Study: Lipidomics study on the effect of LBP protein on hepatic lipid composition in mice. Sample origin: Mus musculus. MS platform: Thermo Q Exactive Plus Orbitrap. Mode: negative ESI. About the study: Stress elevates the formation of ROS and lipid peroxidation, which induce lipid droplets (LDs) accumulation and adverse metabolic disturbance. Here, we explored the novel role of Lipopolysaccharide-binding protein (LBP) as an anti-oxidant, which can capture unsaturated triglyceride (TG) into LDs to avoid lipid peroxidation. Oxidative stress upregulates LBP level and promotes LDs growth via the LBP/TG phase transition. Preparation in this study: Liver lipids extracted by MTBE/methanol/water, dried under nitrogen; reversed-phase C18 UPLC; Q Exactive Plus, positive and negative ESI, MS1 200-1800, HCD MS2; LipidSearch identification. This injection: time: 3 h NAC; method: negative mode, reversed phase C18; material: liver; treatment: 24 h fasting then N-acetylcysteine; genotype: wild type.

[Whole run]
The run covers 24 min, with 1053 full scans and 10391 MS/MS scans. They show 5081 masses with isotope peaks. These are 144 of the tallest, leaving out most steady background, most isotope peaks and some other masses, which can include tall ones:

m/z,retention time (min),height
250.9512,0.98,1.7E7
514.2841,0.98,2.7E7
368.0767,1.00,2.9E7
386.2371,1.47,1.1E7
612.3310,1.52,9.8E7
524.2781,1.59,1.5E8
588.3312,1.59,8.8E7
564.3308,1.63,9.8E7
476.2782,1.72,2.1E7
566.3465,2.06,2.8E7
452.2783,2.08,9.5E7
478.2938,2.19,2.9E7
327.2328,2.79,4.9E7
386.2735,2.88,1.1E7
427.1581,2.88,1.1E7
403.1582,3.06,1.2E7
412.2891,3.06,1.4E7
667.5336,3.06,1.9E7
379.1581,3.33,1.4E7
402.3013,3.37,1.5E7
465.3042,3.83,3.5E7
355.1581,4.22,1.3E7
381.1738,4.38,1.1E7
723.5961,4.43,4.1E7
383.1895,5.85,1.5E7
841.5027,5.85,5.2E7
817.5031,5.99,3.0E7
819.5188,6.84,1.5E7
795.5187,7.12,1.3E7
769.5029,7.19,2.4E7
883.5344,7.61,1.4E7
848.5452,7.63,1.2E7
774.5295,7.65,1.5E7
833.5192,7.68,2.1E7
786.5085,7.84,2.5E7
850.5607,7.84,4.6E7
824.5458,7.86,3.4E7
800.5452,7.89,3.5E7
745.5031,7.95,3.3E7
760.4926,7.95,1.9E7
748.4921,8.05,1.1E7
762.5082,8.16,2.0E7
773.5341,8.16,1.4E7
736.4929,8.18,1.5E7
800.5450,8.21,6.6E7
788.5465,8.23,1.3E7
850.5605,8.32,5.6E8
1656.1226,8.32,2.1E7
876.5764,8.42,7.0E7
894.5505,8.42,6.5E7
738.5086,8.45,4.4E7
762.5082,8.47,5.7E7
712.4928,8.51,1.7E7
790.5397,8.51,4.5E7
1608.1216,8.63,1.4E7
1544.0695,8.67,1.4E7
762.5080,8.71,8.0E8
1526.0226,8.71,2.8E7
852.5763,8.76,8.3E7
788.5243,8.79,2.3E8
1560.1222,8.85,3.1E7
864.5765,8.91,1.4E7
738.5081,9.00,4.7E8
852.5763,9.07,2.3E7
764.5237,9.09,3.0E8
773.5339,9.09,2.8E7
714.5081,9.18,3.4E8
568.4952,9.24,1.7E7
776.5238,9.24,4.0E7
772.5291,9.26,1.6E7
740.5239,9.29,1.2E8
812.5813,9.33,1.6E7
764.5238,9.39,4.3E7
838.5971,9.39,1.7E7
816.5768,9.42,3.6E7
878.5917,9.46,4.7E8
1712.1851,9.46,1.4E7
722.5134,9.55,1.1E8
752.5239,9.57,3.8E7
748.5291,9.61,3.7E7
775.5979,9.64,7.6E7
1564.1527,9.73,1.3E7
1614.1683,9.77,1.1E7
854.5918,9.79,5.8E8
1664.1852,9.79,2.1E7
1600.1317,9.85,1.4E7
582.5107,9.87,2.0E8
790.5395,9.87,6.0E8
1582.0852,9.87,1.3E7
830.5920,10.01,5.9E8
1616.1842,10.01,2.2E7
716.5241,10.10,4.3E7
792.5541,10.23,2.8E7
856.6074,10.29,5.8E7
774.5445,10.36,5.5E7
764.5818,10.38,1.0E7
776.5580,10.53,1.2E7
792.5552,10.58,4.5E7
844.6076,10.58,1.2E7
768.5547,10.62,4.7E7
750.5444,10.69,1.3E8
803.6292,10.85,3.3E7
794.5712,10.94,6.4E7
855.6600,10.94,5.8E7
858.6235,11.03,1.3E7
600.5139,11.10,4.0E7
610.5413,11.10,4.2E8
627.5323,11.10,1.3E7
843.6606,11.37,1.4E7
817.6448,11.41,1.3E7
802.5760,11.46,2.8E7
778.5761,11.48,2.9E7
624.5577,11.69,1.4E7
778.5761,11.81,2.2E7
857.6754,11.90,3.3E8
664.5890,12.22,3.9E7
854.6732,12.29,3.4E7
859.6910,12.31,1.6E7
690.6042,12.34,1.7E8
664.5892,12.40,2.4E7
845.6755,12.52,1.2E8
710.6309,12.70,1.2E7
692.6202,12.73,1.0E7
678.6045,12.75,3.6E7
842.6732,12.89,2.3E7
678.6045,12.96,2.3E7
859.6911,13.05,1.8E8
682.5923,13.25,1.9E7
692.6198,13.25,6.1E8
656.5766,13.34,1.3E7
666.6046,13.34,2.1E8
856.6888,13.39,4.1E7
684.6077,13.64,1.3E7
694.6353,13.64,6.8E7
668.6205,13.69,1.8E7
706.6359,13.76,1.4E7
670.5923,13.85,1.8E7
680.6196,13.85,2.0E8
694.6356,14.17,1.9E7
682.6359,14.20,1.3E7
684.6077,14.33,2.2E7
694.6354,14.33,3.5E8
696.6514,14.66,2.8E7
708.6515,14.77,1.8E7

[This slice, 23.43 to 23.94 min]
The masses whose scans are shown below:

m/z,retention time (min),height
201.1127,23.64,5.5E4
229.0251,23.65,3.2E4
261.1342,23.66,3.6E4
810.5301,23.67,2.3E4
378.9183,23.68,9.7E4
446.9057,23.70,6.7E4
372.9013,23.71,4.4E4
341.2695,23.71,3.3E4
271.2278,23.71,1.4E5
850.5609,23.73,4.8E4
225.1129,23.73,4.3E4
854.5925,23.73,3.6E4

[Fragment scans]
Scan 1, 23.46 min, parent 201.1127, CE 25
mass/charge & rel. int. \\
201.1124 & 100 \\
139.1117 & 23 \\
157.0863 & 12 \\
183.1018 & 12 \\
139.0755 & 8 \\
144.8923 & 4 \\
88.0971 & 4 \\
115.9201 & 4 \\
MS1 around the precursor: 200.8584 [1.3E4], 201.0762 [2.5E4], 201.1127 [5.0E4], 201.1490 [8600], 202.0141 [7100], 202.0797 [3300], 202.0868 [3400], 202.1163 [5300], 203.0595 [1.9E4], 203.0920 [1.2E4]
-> Likely formula C10H18O4 ([M-H]-, ion C10H17O4-). This scan alone may not settle the call.
Peak assignments:
- 139.0755 = C8H11O2- (C2H6O2 lost)
- 139.1117 = C9H15O- (CH2O3 lost)
- 157.0863 = C8H13O3- (C2H4O lost)
- 183.1018 = C10H15O3- (H2O lost)
- 201.1124 = C10H17O4- (precursor)

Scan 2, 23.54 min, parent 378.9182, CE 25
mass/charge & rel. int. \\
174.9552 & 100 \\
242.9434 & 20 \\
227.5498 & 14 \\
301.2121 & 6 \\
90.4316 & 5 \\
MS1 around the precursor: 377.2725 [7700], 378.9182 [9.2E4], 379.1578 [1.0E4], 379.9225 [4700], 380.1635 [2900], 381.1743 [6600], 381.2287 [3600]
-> Likely inorganic or metal-containing ion. This scan alone may not settle the call.

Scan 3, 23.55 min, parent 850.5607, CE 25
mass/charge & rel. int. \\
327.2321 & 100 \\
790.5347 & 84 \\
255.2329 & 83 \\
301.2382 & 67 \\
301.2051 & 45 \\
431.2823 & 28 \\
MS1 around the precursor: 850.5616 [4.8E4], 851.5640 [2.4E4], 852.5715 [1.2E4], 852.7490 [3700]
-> phosphatidylcholine; PC 16:0_22:6; C46H80NO8P; [M+HCOO]-.
Peak assignments:
- 255.2329 = C16H31O2-
- 301.2051 = C19H27NO2-•
- 301.2382 = C17H33O4-
- 327.2321 = C22H31O2-
- 431.2823 = C29H37NO2-•

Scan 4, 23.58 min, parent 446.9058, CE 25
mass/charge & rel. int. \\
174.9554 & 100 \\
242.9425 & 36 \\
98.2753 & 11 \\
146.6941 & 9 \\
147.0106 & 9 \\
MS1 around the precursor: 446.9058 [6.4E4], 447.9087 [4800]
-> Likely inorganic or metal-containing ion. This scan alone may not settle the call.

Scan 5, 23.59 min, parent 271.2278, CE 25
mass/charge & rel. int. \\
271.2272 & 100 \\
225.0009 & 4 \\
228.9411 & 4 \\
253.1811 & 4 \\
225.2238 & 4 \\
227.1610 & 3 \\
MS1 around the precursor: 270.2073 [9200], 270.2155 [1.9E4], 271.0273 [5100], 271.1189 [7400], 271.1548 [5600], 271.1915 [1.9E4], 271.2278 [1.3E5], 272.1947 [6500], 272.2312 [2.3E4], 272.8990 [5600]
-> Best ion formula, uncertain: C16H31O3-.

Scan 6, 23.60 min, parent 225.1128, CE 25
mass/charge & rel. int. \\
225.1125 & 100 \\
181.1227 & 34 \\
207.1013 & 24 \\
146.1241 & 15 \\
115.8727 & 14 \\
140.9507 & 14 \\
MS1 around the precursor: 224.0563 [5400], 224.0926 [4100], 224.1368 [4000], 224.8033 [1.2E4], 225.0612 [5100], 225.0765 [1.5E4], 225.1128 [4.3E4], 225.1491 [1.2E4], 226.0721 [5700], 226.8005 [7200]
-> Best ion formula, uncertain: C12H17O4-. The spectrum may be mixed.

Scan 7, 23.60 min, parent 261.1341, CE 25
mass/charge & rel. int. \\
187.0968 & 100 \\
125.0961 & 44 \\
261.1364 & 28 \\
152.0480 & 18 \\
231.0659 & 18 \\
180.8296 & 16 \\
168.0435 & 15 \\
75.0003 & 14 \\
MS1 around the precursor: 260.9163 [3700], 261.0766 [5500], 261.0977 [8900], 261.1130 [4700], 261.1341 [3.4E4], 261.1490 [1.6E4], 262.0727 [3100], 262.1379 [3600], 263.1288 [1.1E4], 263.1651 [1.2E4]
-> Best ion formula, uncertain: C12H21O6-. The spectrum may be mixed.
Peak assignments:
- 125.0961 = C8H13O-
- 187.0968 = C9H15O4- (C3H6O2 lost)
- 261.1364 = C12H21O6- (precursor)

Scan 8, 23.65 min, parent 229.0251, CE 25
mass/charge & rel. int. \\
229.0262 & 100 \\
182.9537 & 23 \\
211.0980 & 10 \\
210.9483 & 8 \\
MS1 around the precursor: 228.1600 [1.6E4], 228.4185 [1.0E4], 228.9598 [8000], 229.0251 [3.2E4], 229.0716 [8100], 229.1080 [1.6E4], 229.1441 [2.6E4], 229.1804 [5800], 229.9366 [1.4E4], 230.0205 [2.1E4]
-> Likely inorganic or metal-containing ion. This scan alone may not settle the call. The spectrum may be mixed.

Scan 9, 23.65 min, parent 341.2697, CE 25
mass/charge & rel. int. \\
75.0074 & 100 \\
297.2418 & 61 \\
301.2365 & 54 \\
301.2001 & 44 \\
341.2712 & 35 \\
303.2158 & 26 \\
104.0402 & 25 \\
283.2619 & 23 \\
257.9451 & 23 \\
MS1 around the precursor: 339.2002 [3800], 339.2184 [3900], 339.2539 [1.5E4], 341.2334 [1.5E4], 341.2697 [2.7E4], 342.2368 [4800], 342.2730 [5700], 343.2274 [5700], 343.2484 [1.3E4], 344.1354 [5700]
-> Composition C20H37O4-; not identified further. This scan alone may not settle the call.

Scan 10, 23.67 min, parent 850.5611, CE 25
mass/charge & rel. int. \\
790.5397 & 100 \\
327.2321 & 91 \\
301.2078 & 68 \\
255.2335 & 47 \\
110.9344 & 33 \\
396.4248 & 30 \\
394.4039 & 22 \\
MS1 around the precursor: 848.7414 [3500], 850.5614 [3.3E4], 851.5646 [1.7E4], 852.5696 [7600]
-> PC 16:0_22:6, C46H80NO8P, [M+HCOO]-; phosphatidylcholine by its class-specific fragments.
Peak assignments:
- 255.2335 = C16H31O2-
- 327.2321 = C22H31O2-
- 394.4039 = C26H52NO-
- 790.5397 = C45H77NO8P- (C2H4O2 lost)

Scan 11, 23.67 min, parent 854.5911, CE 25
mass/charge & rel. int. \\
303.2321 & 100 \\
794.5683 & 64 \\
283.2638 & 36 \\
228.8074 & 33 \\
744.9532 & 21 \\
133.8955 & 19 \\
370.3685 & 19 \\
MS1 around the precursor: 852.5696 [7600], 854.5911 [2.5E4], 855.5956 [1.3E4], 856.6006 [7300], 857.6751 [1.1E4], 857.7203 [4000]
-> phosphatidylcholine; PC 18:0_20:4; C46H84NO8P; [M+HCOO]-.
Peak assignments:
- 283.2638 = C18H35O2-
- 303.2321 = C20H31O2-
- 370.3685 = C23H48NO2-
- 794.5683 = C45H81NO8P- (C2H4O2 lost)

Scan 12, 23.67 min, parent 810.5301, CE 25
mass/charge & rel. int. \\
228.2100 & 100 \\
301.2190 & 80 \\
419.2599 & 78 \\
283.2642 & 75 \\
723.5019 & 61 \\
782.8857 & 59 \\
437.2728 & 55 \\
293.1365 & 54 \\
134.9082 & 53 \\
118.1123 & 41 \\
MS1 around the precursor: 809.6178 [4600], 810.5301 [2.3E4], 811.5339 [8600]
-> Composition C44H77NO10P-; not identified further.

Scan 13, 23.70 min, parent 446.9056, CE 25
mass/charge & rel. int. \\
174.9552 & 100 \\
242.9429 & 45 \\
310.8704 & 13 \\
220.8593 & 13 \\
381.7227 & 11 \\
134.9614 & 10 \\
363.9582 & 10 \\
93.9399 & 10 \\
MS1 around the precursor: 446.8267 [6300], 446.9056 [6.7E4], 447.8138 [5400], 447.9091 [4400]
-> Likely inorganic or metal-containing ion.

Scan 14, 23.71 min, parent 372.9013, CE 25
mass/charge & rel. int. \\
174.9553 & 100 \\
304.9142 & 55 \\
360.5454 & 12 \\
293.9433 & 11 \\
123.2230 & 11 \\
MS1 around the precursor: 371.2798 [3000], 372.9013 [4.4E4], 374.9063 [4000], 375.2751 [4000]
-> Likely inorganic or metal-containing ion. This scan alone may not settle the call.

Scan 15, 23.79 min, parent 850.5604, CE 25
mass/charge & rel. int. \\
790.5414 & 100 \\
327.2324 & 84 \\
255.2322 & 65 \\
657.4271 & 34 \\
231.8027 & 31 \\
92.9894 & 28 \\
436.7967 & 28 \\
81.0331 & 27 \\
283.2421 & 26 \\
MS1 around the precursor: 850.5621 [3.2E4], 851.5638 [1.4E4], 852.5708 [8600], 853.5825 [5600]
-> The fragments point to phosphatidylcholine: PC 16:0_22:6, C46H80NO8P, [M+HCOO]-.
Peak assignments:
- 255.2322 = C16H31O2-
- 283.2421 = C21H31-
- 327.2324 = C22H31O2-
- 657.4271 = C39H62O6P-

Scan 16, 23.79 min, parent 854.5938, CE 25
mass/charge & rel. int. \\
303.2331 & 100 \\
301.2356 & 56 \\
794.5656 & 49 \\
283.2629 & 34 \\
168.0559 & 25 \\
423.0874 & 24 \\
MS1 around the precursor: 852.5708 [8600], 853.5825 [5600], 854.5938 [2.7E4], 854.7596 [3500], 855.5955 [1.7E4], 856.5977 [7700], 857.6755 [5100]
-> Lipid: PC 18:0_20:4 (C46H84NO8P, [M+HCOO]-).
Peak assignments:
- 303.2331 = C20H31O2-

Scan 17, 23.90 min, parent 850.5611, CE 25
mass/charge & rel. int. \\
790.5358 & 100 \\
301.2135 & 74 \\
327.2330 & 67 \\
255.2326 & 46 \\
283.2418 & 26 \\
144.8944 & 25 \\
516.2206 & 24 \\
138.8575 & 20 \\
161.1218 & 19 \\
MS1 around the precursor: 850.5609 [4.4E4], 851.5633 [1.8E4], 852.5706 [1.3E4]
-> Lipid: PC 16:0_22:6 (C46H80NO8P, [M+HCOO]-).
Peak assignments:
- 161.1218 = C11H15N-•
- 255.2326 = C16H31O2-
- 327.2330 = C22H31O2-

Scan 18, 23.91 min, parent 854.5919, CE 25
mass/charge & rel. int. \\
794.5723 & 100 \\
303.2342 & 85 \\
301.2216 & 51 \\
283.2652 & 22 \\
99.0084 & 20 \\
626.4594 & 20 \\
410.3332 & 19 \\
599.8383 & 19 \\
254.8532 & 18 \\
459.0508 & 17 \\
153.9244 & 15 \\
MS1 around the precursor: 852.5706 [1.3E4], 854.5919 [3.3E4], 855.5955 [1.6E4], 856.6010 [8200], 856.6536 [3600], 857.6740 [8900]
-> phosphatidylcholine; PC 18:0_20:4; C46H84NO8P; [M+HCOO]-.
Peak assignments:
- 99.0084 = C4H3O3-

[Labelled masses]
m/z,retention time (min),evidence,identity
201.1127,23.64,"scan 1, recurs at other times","probably C10H18O4 [M-H]- (perhaps background, or a peak's tail)"
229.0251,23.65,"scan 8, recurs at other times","probably an inorganic or metal-containing ion (perhaps background, or a peak's tail)"
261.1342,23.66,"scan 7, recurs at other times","tentatively C12H21O6- (the spectrum may be mixed) (perhaps background, or a peak's tail)"
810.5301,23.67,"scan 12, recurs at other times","probably C44H77NO10P- (perhaps background, or a peak's tail)"
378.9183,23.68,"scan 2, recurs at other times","probably an inorganic or metal-containing ion (perhaps background, or a peak's tail)"
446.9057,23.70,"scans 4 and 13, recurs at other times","probably an inorganic or metal-containing ion (perhaps background, or a peak's tail)"
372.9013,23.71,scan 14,probably an inorganic or metal-containing ion
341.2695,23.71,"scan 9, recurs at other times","probably C20H37O4- (perhaps background, or a peak's tail)"
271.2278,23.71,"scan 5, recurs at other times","tentatively C16H31O3- (perhaps background, or a peak's tail)"
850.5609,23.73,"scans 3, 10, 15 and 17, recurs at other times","PC 16:0_22:6, C46H80NO8P [M+HCOO]- (perhaps background, or a peak's tail)"
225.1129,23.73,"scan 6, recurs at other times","tentatively C12H17O4- (the spectrum may be mixed) (perhaps background, or a peak's tail)"
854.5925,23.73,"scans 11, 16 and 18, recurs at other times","PC 18:0_20:4, C46H84NO8P [M+HCOO]- (perhaps background, or a peak's tail)"